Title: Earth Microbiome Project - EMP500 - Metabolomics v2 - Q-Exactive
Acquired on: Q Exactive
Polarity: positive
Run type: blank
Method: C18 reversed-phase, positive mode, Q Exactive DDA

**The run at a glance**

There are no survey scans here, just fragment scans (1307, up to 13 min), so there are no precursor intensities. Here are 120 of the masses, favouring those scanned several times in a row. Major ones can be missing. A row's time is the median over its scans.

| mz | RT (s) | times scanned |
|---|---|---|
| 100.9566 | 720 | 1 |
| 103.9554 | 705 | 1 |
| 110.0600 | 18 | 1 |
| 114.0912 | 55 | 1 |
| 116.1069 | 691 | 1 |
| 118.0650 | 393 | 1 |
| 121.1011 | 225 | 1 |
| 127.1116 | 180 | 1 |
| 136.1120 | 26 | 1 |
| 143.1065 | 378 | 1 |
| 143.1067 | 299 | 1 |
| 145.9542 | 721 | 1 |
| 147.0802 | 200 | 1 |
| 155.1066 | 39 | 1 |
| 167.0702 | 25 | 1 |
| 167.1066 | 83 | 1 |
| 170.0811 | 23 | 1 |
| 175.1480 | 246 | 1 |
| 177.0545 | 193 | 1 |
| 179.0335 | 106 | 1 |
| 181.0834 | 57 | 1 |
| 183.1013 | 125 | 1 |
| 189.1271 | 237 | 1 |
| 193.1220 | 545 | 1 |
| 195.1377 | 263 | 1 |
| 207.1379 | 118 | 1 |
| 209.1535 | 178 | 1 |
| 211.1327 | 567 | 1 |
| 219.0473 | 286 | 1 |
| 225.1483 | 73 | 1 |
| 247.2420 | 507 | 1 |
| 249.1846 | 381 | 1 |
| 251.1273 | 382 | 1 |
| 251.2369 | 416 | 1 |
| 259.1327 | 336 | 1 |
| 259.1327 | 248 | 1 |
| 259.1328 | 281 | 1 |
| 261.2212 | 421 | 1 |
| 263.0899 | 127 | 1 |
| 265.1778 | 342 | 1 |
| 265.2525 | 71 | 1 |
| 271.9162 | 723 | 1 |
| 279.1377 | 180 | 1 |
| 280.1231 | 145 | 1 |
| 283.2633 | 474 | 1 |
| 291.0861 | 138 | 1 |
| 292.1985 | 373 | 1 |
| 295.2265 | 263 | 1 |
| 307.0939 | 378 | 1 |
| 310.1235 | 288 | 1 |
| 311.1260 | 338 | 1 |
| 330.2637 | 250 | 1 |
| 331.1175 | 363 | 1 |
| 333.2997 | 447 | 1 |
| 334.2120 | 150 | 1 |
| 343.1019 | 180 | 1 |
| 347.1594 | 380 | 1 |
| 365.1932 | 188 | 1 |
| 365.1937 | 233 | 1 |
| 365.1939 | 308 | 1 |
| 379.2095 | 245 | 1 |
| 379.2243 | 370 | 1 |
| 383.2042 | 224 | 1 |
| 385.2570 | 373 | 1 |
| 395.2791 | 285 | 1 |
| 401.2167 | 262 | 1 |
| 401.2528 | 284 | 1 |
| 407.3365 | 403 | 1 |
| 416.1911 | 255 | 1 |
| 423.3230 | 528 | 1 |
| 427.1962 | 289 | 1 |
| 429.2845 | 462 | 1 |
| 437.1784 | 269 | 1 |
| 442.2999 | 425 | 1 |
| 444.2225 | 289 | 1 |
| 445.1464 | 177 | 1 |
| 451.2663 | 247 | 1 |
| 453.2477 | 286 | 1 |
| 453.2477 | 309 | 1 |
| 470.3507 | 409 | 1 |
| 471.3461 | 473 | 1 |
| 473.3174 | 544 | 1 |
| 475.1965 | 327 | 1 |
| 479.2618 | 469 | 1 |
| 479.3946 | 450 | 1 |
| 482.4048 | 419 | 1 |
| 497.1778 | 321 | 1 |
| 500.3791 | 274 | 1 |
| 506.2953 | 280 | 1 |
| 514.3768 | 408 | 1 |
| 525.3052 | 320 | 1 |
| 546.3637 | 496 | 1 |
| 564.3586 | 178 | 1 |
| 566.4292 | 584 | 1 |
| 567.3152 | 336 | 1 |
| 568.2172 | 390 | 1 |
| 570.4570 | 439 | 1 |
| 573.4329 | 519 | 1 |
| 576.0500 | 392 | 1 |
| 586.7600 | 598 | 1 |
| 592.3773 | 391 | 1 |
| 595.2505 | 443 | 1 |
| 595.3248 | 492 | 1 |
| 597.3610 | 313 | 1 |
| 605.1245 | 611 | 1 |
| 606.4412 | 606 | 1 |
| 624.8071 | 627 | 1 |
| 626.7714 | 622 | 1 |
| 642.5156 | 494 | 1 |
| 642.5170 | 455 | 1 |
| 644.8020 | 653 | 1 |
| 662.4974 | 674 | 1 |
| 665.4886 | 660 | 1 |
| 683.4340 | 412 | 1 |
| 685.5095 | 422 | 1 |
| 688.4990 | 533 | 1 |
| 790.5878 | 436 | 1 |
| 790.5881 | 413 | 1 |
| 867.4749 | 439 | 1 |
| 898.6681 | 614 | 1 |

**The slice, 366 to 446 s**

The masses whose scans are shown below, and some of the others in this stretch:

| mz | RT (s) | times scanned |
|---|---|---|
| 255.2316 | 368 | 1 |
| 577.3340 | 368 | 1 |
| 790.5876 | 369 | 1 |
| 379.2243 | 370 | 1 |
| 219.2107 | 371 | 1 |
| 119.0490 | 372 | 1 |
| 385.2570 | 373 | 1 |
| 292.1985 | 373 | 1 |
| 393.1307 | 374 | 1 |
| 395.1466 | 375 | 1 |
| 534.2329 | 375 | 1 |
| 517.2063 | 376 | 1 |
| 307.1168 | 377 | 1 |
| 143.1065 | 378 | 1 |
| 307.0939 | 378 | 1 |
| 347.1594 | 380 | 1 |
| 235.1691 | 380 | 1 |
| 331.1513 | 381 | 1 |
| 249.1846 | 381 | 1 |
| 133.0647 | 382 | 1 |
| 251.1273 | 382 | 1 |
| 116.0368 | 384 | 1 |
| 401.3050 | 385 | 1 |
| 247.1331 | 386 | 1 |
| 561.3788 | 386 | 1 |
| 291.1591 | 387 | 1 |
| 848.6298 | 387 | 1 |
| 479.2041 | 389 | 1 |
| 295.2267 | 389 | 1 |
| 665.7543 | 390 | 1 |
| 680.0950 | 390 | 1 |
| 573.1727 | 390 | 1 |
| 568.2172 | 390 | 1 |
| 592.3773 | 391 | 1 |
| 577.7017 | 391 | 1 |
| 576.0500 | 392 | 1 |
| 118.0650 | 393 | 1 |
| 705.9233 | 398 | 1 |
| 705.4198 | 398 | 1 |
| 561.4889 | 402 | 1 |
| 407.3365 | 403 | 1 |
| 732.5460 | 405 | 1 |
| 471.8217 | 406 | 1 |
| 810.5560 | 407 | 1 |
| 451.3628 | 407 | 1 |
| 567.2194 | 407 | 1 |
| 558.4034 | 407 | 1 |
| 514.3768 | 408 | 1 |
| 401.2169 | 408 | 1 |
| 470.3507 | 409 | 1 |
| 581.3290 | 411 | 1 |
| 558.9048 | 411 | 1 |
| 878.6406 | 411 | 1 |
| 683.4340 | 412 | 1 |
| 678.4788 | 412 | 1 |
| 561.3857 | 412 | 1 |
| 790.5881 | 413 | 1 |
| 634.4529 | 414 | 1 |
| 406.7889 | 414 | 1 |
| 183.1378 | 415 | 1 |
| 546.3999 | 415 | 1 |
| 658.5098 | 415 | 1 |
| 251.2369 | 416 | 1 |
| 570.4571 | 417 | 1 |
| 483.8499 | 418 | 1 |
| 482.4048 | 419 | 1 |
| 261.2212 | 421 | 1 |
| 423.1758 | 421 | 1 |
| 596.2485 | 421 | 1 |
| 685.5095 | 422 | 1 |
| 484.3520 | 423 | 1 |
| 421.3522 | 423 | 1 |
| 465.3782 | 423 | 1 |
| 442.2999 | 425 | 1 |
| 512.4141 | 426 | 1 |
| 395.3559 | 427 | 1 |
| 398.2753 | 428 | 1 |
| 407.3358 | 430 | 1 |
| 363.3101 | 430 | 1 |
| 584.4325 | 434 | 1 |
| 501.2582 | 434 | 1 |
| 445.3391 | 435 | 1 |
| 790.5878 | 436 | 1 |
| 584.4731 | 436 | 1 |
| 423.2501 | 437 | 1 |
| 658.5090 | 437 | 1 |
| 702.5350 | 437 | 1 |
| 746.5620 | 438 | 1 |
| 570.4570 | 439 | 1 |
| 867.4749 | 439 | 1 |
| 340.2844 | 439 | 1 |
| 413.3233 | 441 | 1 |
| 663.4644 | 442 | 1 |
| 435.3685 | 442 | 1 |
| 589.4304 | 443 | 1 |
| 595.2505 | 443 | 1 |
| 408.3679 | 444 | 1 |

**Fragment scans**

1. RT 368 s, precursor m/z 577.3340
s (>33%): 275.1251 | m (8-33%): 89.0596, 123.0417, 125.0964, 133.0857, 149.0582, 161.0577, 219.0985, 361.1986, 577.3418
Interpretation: By mass alone: 133.0857 C6H13O3+, 125.0964 C8H13O+, 89.0596 C4H9O2+. Commonly read as 133.0857 (polyethylene glycol unit), 89.0596 (polyethylene glycol unit), though other structures fit.

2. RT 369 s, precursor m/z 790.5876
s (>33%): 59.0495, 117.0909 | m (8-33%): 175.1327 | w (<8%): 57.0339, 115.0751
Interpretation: [M+NH4]+ of C39H80O14, probably CC(O)COC(C)COC(C)COC(C)COC(C)COC(C)COC(C)COC(C)COC(C)COC(C)COC(C)COC(C)COC(C)CO. Estimated probability 0.77. Class: Organooxygen compounds.
Structure candidates for C39H80O14 [M+NH4]+, most likely first:
CC(O)COC(C)COC(C)COC(C)COC(C)COC(C)COC(C)COC(C)COC(C)COC(C)COC(C)COC(C)COC(C)CO 0.77
other 0.23
Peak assignments:
57.0339 C3H5O+
59.0495 C3H7O+
115.0751 C6H11O2+
117.0909 C6H13O2+
175.1327 C9H19O3+

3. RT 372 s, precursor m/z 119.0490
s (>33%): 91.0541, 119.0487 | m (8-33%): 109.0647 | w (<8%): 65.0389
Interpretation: Ion formula C8H7O+; adduct and structure open. Estimated probability 1.00.
Peak assignments:
65.0389 C5H5+ (loss of C3H2O)
91.0541 C7H7+ (loss of CO)
119.0487 C8H7O+ precursor

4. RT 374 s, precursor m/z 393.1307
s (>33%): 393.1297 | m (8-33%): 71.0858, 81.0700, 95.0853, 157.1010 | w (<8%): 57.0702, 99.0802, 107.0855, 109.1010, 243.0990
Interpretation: Ion formula probably C21H22NaO6+. Estimated probability 0.57.
Peak assignments:
57.0702 C4H9+
71.0858 C5H11+
81.0700 C6H9+
95.0853 C7H11+
99.0802 C6H11O+
107.0855 C8H11+
109.1010 C8H13+
157.1010 C12H13+
243.0990 C13H16NaO3+
393.1297 C21H22NaO6+ precursor

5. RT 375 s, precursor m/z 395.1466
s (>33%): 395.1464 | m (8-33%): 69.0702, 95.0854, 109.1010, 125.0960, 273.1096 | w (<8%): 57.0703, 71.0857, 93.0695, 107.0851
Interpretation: C21H24NaO6+; most likely C21H24O6 as [M+Na]+. No structure assigned. Estimated probability 0.73.
Peak assignments:
57.0703 C4H9+
69.0702 C5H9+
71.0857 C5H11+
93.0695 C7H9+
95.0854 C7H11+
107.0851 C8H11+
109.1010 C8H13+
125.0960 C8H13O+
273.1096 C14H18NaO4+
395.1464 C21H24NaO6+ precursor

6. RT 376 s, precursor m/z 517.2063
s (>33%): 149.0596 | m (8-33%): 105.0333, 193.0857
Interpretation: Ion formula probably C27H33O10+. Estimated probability 0.90. Class: Benzene and substituted derivatives.
Peak assignments:
105.0333 C7H5O+
149.0596 C9H9O2+
193.0857 C11H13O3+

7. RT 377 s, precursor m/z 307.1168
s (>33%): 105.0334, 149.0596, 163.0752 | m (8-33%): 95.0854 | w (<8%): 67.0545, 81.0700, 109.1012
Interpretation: Ion formula probably C16H19O6+. Estimated probability 0.89.
Peak assignments:
67.0545 C5H7+
81.0700 C6H9+
95.0854 C7H11+
105.0334 C7H5O+
109.1012 C8H13+
149.0596 C9H9O2+
163.0752 C10H11O2+

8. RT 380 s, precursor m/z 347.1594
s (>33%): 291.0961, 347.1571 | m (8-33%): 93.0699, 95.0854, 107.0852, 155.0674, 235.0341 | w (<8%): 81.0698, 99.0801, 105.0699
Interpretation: C14H29NaO6P+; most likely C14H29O6P as [M+Na]+. No structure assigned. Estimated probability 0.91.
Structure candidates for C14H29O6P [M+Na]+, most likely first:
CCCCOC(=O)COP(=O)(OCCCC)OCCCC (in silico) 0.17
other 0.83
Peak assignments:
81.0698 C6H9+
93.0699 C7H9+
95.0854 C7H11+
99.0801 C6H11O+
105.0699 C8H9+
107.0852 C8H11+
155.0674 C6H12NaO3+
235.0341 C6H13NaO6P+
291.0961 C10H21NaO6P+ (loss of C4H8)
347.1571 C14H29NaO6P+ precursor

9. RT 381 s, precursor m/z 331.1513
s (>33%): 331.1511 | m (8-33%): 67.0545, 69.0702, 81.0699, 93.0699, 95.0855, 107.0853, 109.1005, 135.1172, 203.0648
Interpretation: Ion formula probably C17H24NaO5+. Estimated probability 0.79.
Peak assignments:
67.0545 C5H7+
69.0702 C5H9+
81.0699 C6H9+
93.0699 C7H9+
95.0855 C7H11+
107.0853 C8H11+
109.1005 C8H13+
135.1172 C10H15+
331.1511 C17H24NaO5+ precursor

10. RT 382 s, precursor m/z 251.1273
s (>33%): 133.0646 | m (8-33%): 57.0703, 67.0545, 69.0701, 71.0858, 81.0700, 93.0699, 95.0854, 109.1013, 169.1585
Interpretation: Ion formula C14H19O4+; adduct and structure open. Estimated probability 1.00.
Peak assignments:
57.0703 C4H9+
67.0545 C5H7+
69.0701 C5H9+
71.0858 C5H11+
81.0700 C6H9+
93.0699 C7H9+
95.0854 C7H11+
109.1013 C8H13+
133.0646 C9H9O+

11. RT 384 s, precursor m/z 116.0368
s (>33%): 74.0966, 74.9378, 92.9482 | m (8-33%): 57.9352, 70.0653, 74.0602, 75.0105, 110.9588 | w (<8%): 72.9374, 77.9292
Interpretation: No annotation.

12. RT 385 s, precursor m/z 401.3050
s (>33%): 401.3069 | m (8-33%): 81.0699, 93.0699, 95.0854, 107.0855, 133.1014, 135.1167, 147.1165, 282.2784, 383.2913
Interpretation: Ion formula C26H41O3+; adduct and structure open. Estimated probability 0.99. Class: Steroids and steroid derivatives.
Structure candidates for C26H40O3 [M+H]+, most likely first:
Inecalcitol, CC(CC#CC(C)(C)O)C1CCC2C(=CC=C3CC(O)CC(O)C3)CCCC21C 0.10
CCC(=O)CCC(C)C1CCC2C3C(=O)C=C4CC(O)CCC4(C)C3CCC12C (in silico) 0.06
CCC(=O)CCC(C)C1CCC2C3CCC4=CC(=O)CCC4(C)C3(O)CCC12C 0.05
other 0.79
Peak assignments:
81.0699 C6H9+
93.0699 C7H9+
95.0854 C7H11+
107.0855 C8H11+
133.1014 C10H13+
135.1167 C10H15+
147.1165 C11H15+
401.3069 C26H41O3+ precursor

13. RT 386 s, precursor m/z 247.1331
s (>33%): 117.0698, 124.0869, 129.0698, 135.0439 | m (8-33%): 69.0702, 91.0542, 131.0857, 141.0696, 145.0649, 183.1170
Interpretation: Ion formula C15H19O3+; adduct and structure open. Estimated probability 0.97.
Peak assignments:
69.0702 C5H9+
91.0542 C7H7+
117.0698 C9H9+
129.0698 C10H9+
131.0857 C10H11+
135.0439 C8H7O2+
141.0696 C11H9+
145.0649 C10H9O+
183.1170 C14H15+ (loss of CH2O2 + H2O)

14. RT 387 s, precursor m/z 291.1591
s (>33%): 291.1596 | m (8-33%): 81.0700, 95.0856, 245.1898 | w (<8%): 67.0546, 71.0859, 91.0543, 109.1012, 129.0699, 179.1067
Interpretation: Ion formula probably C17H23O4+. Estimated probability 0.63.
Peak assignments:
67.0546 C5H7+
71.0859 C5H11+
81.0700 C6H9+
91.0543 C7H7+
95.0856 C7H11+
109.1012 C8H13+
129.0699 C10H9+
179.1067 C11H15O2+
291.1596 C17H23O4+ precursor

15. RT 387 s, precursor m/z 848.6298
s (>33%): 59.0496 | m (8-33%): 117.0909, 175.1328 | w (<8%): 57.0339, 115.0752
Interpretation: [M+NH4]+ of C42H86O15, probably CC(O)COC(C)COC(C)COC(C)COC(C)COC(C)COC(C)COC(C)COC(C)COC(C)COC(C)COC(C)COC(C)COC(C)CO. Estimated probability 0.77. Class: Organooxygen compounds.
Structure candidates for C42H86O15 [M+NH4]+, most likely first:
CC(O)COC(C)COC(C)COC(C)COC(C)COC(C)COC(C)COC(C)COC(C)COC(C)COC(C)COC(C)COC(C)COC(C)CO 0.77
other 0.23
Peak assignments:
57.0339 C3H5O+
59.0496 C3H7O+
115.0752 C6H11O2+
117.0909 C6H13O2+
175.1328 C9H19O3+

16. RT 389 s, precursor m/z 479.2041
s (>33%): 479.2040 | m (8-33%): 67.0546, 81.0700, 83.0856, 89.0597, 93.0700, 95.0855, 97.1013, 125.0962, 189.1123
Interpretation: C26H32NaO7+; most likely C26H32O7 as [M+Na]+. No structure assigned. Another ion of the same compound would help confirm this. Estimated probability 0.78.
Peak assignments:
67.0546 C5H7+
81.0700 C6H9+
83.0856 C6H11+
93.0700 C7H9+
95.0855 C7H11+
97.1013 C7H13+
125.0962 C8H13O+
189.1123 C9H17O4+
479.2040 C26H32NaO7+ precursor

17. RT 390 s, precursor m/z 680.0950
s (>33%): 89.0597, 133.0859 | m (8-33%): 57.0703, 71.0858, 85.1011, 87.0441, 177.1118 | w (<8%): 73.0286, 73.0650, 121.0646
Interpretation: By mass alone: 133.0859 C6H13O3+, 121.0646 C8H9O+, 89.0597 C4H9O2+, 87.0441 C4H7O2+, 85.1011 C6H13+, 73.0650 C4H9O+, 73.0286 C3H5O2+, 71.0858 C5H11+, 57.0703 C4H9+. Commonly read as 133.0859 (polyethylene glycol unit), 89.0597 (polyethylene glycol unit), though other structures fit.

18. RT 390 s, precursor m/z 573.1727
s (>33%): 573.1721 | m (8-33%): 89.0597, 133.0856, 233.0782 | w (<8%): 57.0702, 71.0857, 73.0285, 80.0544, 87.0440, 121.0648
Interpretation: C30H30NaO10+; most likely C30H30O10 as [M+Na]+. No structure assigned. Another ion of the same compound would help confirm this. Estimated probability 0.92.
Peak assignments:
57.0702 C4H9+
71.0857 C5H11+
73.0285 C3H5O2+
87.0440 C4H7O2+
89.0597 C4H9O2+
121.0648 C8H9O+
133.0856 C6H13O3+
233.0782 C11H14NaO4+
573.1721 C30H30NaO10+ precursor

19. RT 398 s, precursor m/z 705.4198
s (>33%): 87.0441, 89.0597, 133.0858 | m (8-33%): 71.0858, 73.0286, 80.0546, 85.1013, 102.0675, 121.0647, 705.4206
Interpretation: Ranked ion formulas (unconfirmed): C39H61O11+ 0.67. Top candidate: [M+H]+ of C39H60O11. Assuming C39H61O11+: assigned ions: 121.0647 C8H9O+, 87.0441 C4H7O2+, 85.1013 C6H13+, 73.0286 C3H5O2+, 71.0858 C5H11+.

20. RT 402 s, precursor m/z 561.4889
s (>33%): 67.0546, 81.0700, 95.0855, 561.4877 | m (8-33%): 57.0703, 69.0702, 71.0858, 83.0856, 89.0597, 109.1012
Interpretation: Ion formula probably C36H65O4+. Estimated probability 0.56.
Peak assignments:
57.0703 C4H9+
67.0546 C5H7+
69.0702 C5H9+
71.0858 C5H11+
81.0700 C6H9+
83.0856 C6H11+
95.0855 C7H11+
109.1012 C8H13+
561.4877 C36H65O4+ precursor

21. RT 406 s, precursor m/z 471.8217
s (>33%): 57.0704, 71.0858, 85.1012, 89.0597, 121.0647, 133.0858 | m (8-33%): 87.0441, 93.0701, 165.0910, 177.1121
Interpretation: By mass alone: 165.0910 C10H13O2+, 133.0858 C6H13O3+, 121.0647 C8H9O+, 93.0701 C7H9+, 89.0597 C4H9O2+, 87.0441 C4H7O2+, 85.1012 C6H13+, 71.0858 C5H11+. Commonly read as 133.0858 (polyethylene glycol unit), 89.0597 (polyethylene glycol unit), though other structures fit.

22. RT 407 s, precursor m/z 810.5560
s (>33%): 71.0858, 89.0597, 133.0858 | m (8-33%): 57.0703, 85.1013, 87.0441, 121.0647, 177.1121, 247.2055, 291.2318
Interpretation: Tentatively CCCCCCCCCc1ccc(OCCOCCOCCOCCOCCOCCOCCOCCOCCOCCOCCOCCOCCO)cc1 or a related isomer (C41H76O14, [M+NH4]+). Estimated probability 0.52.
Structure candidates for C41H76O14 [M+NH4]+, most likely first:
CCCCCCCCCc1ccc(OCCOCCOCCOCCOCCOCCOCCOCCOCCOCCOCCOCCOCCO)cc1 0.23
CCCCCCC(C)(C)c1ccc(OCCOCCOCCOCCOCCOCCOCCOCCOCCOCCOCCOCCOCCO)cc1 0.05
CCC(C)CCC(CC)c1ccc(OCCOCCOCCOCCOCCOCCOCCOCCOCCOCCOCCOCCOCCO)cc1 0.05
CCCCCC(C)(CC)c1ccc(OCCOCCOCCOCCOCCOCCOCCOCCOCCOCCOCCOCCOCCO)cc1 0.03
other 0.64
Peak assignments:
57.0703 C4H9+
71.0858 C5H11+
85.1013 C6H13+
87.0441 C4H7O2+
89.0597 C4H9O2+
121.0647 C8H9O+
133.0858 C6H13O3+
177.1121 C8H17O4+
247.2055 C17H27O+
291.2318 C19H31O2+

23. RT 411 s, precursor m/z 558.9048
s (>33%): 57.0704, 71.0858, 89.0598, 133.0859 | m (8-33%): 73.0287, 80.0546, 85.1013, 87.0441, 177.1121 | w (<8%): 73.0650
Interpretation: By mass alone: 133.0859 C6H13O3+, 89.0598 C4H9O2+, 87.0441 C4H7O2+, 85.1013 C6H13+, 73.0650 C4H9O+, 73.0287 C3H5O2+, 71.0858 C5H11+. Commonly read as 133.0859 (polyethylene glycol unit), 89.0598 (polyethylene glycol unit), though other structures fit.

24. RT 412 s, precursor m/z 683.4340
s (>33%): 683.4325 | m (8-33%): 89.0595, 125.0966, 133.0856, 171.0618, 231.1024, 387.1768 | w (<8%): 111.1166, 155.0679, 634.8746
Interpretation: Tentatively CCCCCCCCCc1ccc(OCCOCCOCCOCCOCCOCCOCCOCCOCCOCCO)cc1 or a related isomer (C35H64O11, [M+Na]+). Another ion of the same compound would help confirm this. Estimated probability 0.51.
Peak assignments:
89.0595 C4H9O2+
111.1166 C8H15+
125.0966 C8H13O+
133.0856 C6H13O3+
155.0679 C6H12NaO3+
171.0618 C6H12NaO4+
231.1024 C14H15O3+
683.4325 C35H64NaO11+ precursor

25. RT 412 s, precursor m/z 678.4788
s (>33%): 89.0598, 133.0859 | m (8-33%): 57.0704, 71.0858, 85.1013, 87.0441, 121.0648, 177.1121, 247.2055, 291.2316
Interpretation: Comes out with scan 24, and the two masses fit one molecule, C35H64O11, as [M+Na]+ there and [M+NH4]+ here. Tentatively CCCCCCCCCc1ccc(OCCOCCOCCOCCOCCOCCOCCOCCOCCOCCO)cc1 or a related isomer (C35H64O11, [M+NH4]+). Estimated probability 0.52. Class: Phenol ethers.
Structure candidates for C35H64O11 [M+NH4]+, most likely first:
CCCCCCCCCc1ccc(OCCOCCOCCOCCOCCOCCOCCOCCOCCOCCO)cc1 0.18
CCCCCCC(C)(C)c1ccc(OCCOCCOCCOCCOCCOCCOCCOCCOCCOCCO)cc1 0.14
CC(C)CC(C)CC(C)c1ccc(OCCOCCOCCOCCOCCOCCOCCOCCOCCOCCO)cc1 0.06
other 0.62
Peak assignments:
57.0704 C4H9+
71.0858 C5H11+
85.1013 C6H13+
87.0441 C4H7O2+
89.0598 C4H9O2+
121.0648 C8H9O+
133.0859 C6H13O3+
177.1121 C8H17O4+
247.2055 C17H27O+
291.2316 C19H31O2+

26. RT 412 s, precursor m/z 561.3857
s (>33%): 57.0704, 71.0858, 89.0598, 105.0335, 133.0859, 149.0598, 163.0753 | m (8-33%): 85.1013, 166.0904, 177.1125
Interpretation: By mass alone: 133.0859 C6H13O3+, 89.0598 C4H9O2+, 85.1013 C6H13+, 71.0858 C5H11+. Commonly read as 133.0859 (polyethylene glycol unit), 89.0598 (polyethylene glycol unit), though other structures fit.

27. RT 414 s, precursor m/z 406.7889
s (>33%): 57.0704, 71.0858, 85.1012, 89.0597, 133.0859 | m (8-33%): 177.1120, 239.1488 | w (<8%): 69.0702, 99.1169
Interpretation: By mass alone: 133.0859 C6H13O3+, 99.1169 C7H15+, 89.0597 C4H9O2+, 85.1012 C6H13+, 71.0858 C5H11+. Commonly read as 133.0859 (polyethylene glycol unit), 89.0597 (polyethylene glycol unit), though other structures fit.

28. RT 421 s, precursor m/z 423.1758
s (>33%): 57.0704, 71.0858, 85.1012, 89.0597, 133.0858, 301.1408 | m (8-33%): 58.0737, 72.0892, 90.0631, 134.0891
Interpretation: By mass alone: 133.0858 C6H13O3+, 89.0597 C4H9O2+, 85.1012 C6H13+, 71.0858 C5H11+. Commonly read as 133.0858 (polyethylene glycol unit), 89.0597 (polyethylene glycol unit), though other structures fit.

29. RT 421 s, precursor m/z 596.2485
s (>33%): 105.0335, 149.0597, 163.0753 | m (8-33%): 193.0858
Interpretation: C32H38NO10+; most likely C32H34O10 as [M+NH4]+. No structure assigned. Estimated probability 0.90.
Peak assignments:
105.0335 C7H5O+
149.0597 C9H9O2+
163.0753 C10H11O2+
193.0858 C11H13O3+

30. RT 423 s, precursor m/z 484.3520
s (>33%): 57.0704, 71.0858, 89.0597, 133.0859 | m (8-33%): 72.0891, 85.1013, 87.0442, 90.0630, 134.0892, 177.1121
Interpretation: By mass alone: 133.0859 C6H13O3+, 89.0597 C4H9O2+, 87.0442 C4H7O2+, 85.1013 C6H13+, 71.0858 C5H11+. Commonly read as 133.0859 (polyethylene glycol unit), 89.0597 (polyethylene glycol unit), though other structures fit.

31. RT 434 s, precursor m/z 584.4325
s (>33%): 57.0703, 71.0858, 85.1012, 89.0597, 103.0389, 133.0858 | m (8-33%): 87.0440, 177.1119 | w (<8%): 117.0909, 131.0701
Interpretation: By mass alone: 133.0858 C6H13O3+, 131.0701 C6H11O3+, 117.0909 C6H13O2+, 103.0389 C4H7O3+, 89.0597 C4H9O2+, 87.0440 C4H7O2+, 85.1012 C6H13+, 71.0858 C5H11+, 57.0703 C4H9+. Commonly read as 133.0858 (polyethylene glycol unit), 89.0597 (polyethylene glycol unit), though other structures fit.

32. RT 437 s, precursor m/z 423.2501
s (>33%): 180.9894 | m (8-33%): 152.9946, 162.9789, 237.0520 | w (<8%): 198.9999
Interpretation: Tentatively dibutyl 2-dibutoxyphosphorylbutanedioate, CCCCOC(=O)CC(C(=O)OCCCC)P(=O)(OCCCC)OCCCC (C20H39O7P, [M+H]+). Estimated probability 0.63. Class: Organic phosphonic acids and derivatives.
Structure candidates for C20H39O7P [M+H]+, most likely first:
dibutyl 2-dibutoxyphosphorylbutanedioate, CCCCOC(=O)CC(C(=O)OCCCC)P(=O)(OCCCC)OCCCC 0.63
other 0.37
Peak assignments:
152.9946 C3H6O5P+
162.9789 C4H4O5P+
180.9894 C4H6O6P+
198.9999 C4H8O7P+
237.0520 C8H14O6P+

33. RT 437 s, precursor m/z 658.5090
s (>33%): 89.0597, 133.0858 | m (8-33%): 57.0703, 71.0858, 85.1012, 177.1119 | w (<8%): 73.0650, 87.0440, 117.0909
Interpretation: Tentatively C13-Alcohol-10-ethoxylate, CCCCCCCCCCCCCOCCOCCOCCOCCOCCOCCOCCOCCOCCOCCO or a related isomer (C33H68O11, [M+NH4]+). Estimated probability 0.53. Class: Organooxygen compounds.
Structure candidates for C33H68O11 [M+NH4]+, most likely first:
C13-Alcohol-10-ethoxylate, CCCCCCCCCCCCCOCCOCCOCCOCCOCCOCCOCCOCCOCCOCCO 0.38
CC(C)CCCCCCCCCCOCCOCCOCCOCCOCCOCCOCCOCCOCCOCCO 0.04
other 0.58
Peak assignments:
57.0703 C4H9+
71.0858 C5H11+
73.0650 C4H9O+
85.1012 C6H13+
87.0440 C4H7O2+
89.0597 C4H9O2+
117.0909 C6H13O2+
133.0858 C6H13O3+
177.1119 C8H17O4+

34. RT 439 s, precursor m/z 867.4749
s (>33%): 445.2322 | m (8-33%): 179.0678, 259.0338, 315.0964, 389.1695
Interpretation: Comes out with scan 32, and the two masses fit one molecule, C20H39O7P, as [M+H]+ there and [2M+Na]+ here. That would make the ion C40H78NaO14P2+.
Peak assignments:
179.0678 C8H12NaO3+
259.0338 C8H13NaO6P+
315.0964 C12H21NaO6P+
389.1695 C16H31NaO7P+
445.2322 C20H39NaO7P+

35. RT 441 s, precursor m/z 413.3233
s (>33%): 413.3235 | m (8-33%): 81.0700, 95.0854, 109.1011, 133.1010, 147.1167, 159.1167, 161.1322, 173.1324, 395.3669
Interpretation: C22H46NaO5+; most likely C22H46O5 as [M+Na]+. No structure assigned. Estimated probability 0.90. Class: Organooxygen compounds. Another ion of the same compound would help confirm this.
Peak assignments:
81.0700 C6H9+
95.0854 C7H11+
109.1011 C8H13+
133.1010 C10H13+
147.1167 C11H15+
159.1167 C12H15+
161.1322 C12H17+
173.1324 C13H17+
413.3235 C22H46NaO5+ precursor

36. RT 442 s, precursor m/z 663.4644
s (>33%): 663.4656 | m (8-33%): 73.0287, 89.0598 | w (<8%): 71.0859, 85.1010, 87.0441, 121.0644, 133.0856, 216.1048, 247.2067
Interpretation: Elutes with scan 33, and together they fit one molecule, C33H68O11, as [M+NH4]+ there and [M+Na]+ here. That would make the ion C33H68NaO11+.
Peak assignments:
71.0859 C5H11+
73.0287 C3H5O2+
85.1010 C6H13+
87.0441 C4H7O2+
89.0598 C4H9O2+
121.0644 C8H9O+
133.0856 C6H13O3+
663.4656 C33H68NaO11+ precursor

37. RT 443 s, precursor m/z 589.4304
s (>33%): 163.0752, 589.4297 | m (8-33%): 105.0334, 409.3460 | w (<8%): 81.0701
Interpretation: Ranked ion formulas (unconfirmed): C32H61O9+ 0.78. Top candidate: [M+H]+ of C32H60O9. Assuming C32H61O9+: assigned product ions: 409.3460 C29H45O+, 163.0752 C10H11O2+, 105.0334 C7H5O+, 81.0701 C6H9+.

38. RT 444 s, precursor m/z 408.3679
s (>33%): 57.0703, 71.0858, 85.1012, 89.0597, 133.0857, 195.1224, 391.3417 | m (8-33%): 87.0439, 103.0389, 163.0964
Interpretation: Appears at about the same time as scan 35, and the two masses fit one molecule, C22H46O5, as [M+Na]+ there and [M+NH4]+ here. Tentatively 2-[2-[2-(2-tetradecoxyethoxy)ethoxy]ethoxy]ethanol, CCCCCCCCCCCCCCOCCOCCOCCOCCO or a related isomer (C22H46O5, [M+NH4]+). Estimated probability 0.52. Class: Organooxygen compounds.
Structure candidates for C22H46O5 [M+NH4]+, most likely first:
2-[2-[2-(2-tetradecoxyethoxy)ethoxy]ethoxy]ethanol, CCCCCCCCCCCCCCOCCOCCOCCOCCO 0.20
other 0.80
Peak assignments:
57.0703 C4H9+
71.0858 C5H11+
85.1012 C6H13+
87.0439 C4H7O2+
103.0389 C4H7O3+
163.0964 C7H15O4+
195.1224 C8H19O5+
391.3417 C22H47O5+ (loss of NH3)

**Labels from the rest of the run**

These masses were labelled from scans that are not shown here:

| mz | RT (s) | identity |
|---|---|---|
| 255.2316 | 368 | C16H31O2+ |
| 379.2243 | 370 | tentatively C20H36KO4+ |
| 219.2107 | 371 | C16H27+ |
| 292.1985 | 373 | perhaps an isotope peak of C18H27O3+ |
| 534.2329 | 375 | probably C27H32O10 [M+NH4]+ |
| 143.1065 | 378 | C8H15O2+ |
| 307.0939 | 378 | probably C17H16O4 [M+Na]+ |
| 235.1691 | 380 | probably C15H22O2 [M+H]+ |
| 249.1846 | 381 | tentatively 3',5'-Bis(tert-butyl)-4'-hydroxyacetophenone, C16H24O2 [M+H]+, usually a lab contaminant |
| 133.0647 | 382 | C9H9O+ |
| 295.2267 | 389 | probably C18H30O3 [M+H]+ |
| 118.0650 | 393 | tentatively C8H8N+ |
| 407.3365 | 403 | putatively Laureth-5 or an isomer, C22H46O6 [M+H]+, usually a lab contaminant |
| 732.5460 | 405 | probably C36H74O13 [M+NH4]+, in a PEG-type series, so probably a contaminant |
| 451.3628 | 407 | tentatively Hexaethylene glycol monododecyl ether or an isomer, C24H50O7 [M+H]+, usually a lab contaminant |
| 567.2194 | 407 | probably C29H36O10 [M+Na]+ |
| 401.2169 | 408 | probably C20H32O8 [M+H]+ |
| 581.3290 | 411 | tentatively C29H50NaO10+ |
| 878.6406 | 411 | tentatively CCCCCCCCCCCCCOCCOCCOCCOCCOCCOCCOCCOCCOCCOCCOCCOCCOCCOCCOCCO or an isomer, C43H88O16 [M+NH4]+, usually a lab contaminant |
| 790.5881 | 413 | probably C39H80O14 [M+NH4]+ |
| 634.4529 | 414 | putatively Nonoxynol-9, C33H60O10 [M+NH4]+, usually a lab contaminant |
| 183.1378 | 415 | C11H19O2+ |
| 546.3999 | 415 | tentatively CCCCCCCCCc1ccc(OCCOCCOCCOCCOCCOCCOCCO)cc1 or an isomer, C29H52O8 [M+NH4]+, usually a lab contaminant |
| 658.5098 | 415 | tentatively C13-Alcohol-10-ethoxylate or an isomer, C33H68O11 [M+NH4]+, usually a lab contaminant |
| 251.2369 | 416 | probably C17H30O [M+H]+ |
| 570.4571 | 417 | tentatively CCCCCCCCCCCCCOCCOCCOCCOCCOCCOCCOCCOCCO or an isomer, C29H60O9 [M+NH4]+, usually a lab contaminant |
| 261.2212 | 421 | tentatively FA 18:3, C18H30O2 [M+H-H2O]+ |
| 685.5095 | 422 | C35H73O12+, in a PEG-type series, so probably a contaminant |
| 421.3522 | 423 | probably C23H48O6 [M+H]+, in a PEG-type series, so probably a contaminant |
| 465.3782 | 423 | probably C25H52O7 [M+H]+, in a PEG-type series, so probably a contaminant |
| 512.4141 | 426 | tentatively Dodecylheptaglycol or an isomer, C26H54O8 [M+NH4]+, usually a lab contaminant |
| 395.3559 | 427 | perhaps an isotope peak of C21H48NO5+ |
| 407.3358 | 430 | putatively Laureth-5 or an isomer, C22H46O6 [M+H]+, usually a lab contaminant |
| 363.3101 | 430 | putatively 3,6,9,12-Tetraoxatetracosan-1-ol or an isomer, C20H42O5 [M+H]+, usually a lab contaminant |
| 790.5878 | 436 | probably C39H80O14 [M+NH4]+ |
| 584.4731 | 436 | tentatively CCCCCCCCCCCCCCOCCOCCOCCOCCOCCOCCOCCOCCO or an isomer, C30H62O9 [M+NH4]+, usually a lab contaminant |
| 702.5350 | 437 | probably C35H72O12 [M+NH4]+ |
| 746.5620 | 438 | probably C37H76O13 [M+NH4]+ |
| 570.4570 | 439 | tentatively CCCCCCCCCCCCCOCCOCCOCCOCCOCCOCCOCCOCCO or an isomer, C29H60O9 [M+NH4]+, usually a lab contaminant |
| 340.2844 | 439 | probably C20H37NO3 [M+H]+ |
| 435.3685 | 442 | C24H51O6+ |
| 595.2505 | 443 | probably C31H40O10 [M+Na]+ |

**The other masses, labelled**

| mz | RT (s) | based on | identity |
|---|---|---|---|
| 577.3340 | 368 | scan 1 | no label |
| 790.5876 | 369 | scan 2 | likely CC(O)COC(C)COC(C)COC(C)COC(C)COC(C)COC(C)COC(C)COC(C)COC(C)COC(C)COC(C)COC(C)CO, C39H80O14 [M+NH4]+, usually a lab contaminant |
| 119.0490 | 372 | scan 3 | C8H7O+ |
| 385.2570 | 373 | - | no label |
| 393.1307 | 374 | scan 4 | tentatively C21H22NaO6+ |
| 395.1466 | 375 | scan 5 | probably C21H24O6 [M+Na]+ |
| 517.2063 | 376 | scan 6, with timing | probably [M+H]+ of the molecule that gives 534.2329 (C27H32O10) |
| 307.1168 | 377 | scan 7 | tentatively C16H19O6+ |
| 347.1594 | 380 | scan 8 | probably C14H29O6P [M+Na]+ |
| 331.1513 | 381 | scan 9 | tentatively C17H24NaO5+ |
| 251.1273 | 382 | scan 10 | C14H19O4+ |
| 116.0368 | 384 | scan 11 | no label |
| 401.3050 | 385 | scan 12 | C26H41O3+ |
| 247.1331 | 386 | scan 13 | C15H19O3+ |
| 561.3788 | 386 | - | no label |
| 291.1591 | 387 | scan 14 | tentatively C17H23O4+ |
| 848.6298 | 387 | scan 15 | likely CC(O)COC(C)COC(C)COC(C)COC(C)COC(C)COC(C)COC(C)COC(C)COC(C)COC(C)COC(C)COC(C)COC(C)CO, C42H86O15 [M+NH4]+, usually a lab contaminant |
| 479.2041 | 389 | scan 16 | probably C26H32O7 [M+Na]+ |
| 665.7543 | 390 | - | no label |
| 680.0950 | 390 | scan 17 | no label |
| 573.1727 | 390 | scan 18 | probably C30H30O10 [M+Na]+ |
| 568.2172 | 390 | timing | probably [M+NH4]+ of the molecule that gives 573.1727 (C30H30O10) |
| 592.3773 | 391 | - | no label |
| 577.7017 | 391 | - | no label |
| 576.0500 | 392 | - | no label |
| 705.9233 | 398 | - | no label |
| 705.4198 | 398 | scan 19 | no label |
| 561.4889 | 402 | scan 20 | tentatively C36H65O4+ |
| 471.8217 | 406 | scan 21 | no label |
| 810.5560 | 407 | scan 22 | tentatively CCCCCCCCCc1ccc(OCCOCCOCCOCCOCCOCCOCCOCCOCCOCCOCCOCCOCCO)cc1 or an isomer, C41H76O14 [M+NH4]+, usually a lab contaminant |
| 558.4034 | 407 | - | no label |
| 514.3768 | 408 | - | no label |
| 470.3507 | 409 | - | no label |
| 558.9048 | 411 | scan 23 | no label |
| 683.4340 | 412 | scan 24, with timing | probably [M+Na]+ of the molecule that gives 678.4788 (C35H64O11), usually a lab contaminant |
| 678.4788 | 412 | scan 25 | tentatively CCCCCCCCCc1ccc(OCCOCCOCCOCCOCCOCCOCCOCCOCCOCCO)cc1 or an isomer, C35H64O11 [M+NH4]+, usually a lab contaminant |
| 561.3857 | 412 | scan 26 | no label |
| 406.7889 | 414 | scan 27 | no label |
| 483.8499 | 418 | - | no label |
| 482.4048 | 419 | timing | probably [M+NH4]+ of the molecule that gives 465.3782 (C25H52O7), in a PEG-type series, so probably a contaminant |
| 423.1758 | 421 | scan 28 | no label |
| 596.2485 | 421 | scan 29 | probably C32H34O10 [M+NH4]+ |
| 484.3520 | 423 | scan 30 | no label |
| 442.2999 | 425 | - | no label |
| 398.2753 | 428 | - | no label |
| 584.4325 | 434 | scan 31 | no label |
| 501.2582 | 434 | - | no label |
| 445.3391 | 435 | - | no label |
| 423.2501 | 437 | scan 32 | tentatively dibutyl 2-dibutoxyphosphorylbutanedioate, C20H39O7P [M+H]+, usually a lab contaminant |
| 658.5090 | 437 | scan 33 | tentatively C13-Alcohol-10-ethoxylate or an isomer, C33H68O11 [M+NH4]+, usually a lab contaminant |
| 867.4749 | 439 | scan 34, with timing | probably [2M+Na]+ of the molecule that gives 423.2501 (tentatively dibutyl 2-dibutoxyphosphorylbutanedioate), usually a lab contaminant |
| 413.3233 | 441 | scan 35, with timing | probably [M+Na]+ of the molecule that gives 408.3679 (C22H46O5), usually a lab contaminant |
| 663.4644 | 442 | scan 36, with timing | probably [M+Na]+ of the molecule that gives 658.5090 (tentatively C13-Alcohol-10-ethoxylate or an isomer), usually a lab contaminant |
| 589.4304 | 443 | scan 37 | no label |
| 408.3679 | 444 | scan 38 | tentatively 2-[2-[2-(2-tetradecoxyethoxy)ethoxy]ethoxy]ethanol or an isomer, C22H46O5 [M+NH4]+, usually a lab contaminant |

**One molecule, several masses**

- At 375 s, 2 masses probably come from one molecule, C27H32O10: 534.2329 [M+NH4]+ and 517.2063 [M+H]+.
- At 390 s, 2 masses probably come from one molecule, C30H30O10: 573.1727 [M+Na]+ and 568.2172 [M+NH4]+.
- At 412 s, 2 masses probably come from one molecule, tentatively CCCCCCCCCc1ccc(OCCOCCOCCOCCOCCOCCOCCOCCOCCOCCO)cc1 or an isomer (C35H64O11), usually a lab contaminant: 678.4788 [M+NH4]+ and 683.4340 [M+Na]+.
- At 423 s, 2 masses probably come from one molecule, C25H52O7, in a PEG-type series, so probably a contaminant: 465.3782 [M+H]+ and 482.4048 [M+NH4]+.
- At 437 s, 2 masses probably come from one molecule, tentatively dibutyl 2-dibutoxyphosphorylbutanedioate (C20H39O7P), usually a lab contaminant: 423.2501 [M+H]+ and 867.4749 [2M+Na]+.
- At 437 s, 2 masses probably come from one molecule, tentatively C13-Alcohol-10-ethoxylate or an isomer (C33H68O11), usually a lab contaminant: 658.5090 [M+NH4]+ and 663.4644 [M+Na]+.
- At 444 s, 2 masses probably come from one molecule, tentatively 2-[2-[2-(2-tetradecoxyethoxy)ethoxy]ethoxy]ethanol or an isomer (C22H46O5), usually a lab contaminant: 408.3679 [M+NH4]+ and 413.3233 [M+Na]+.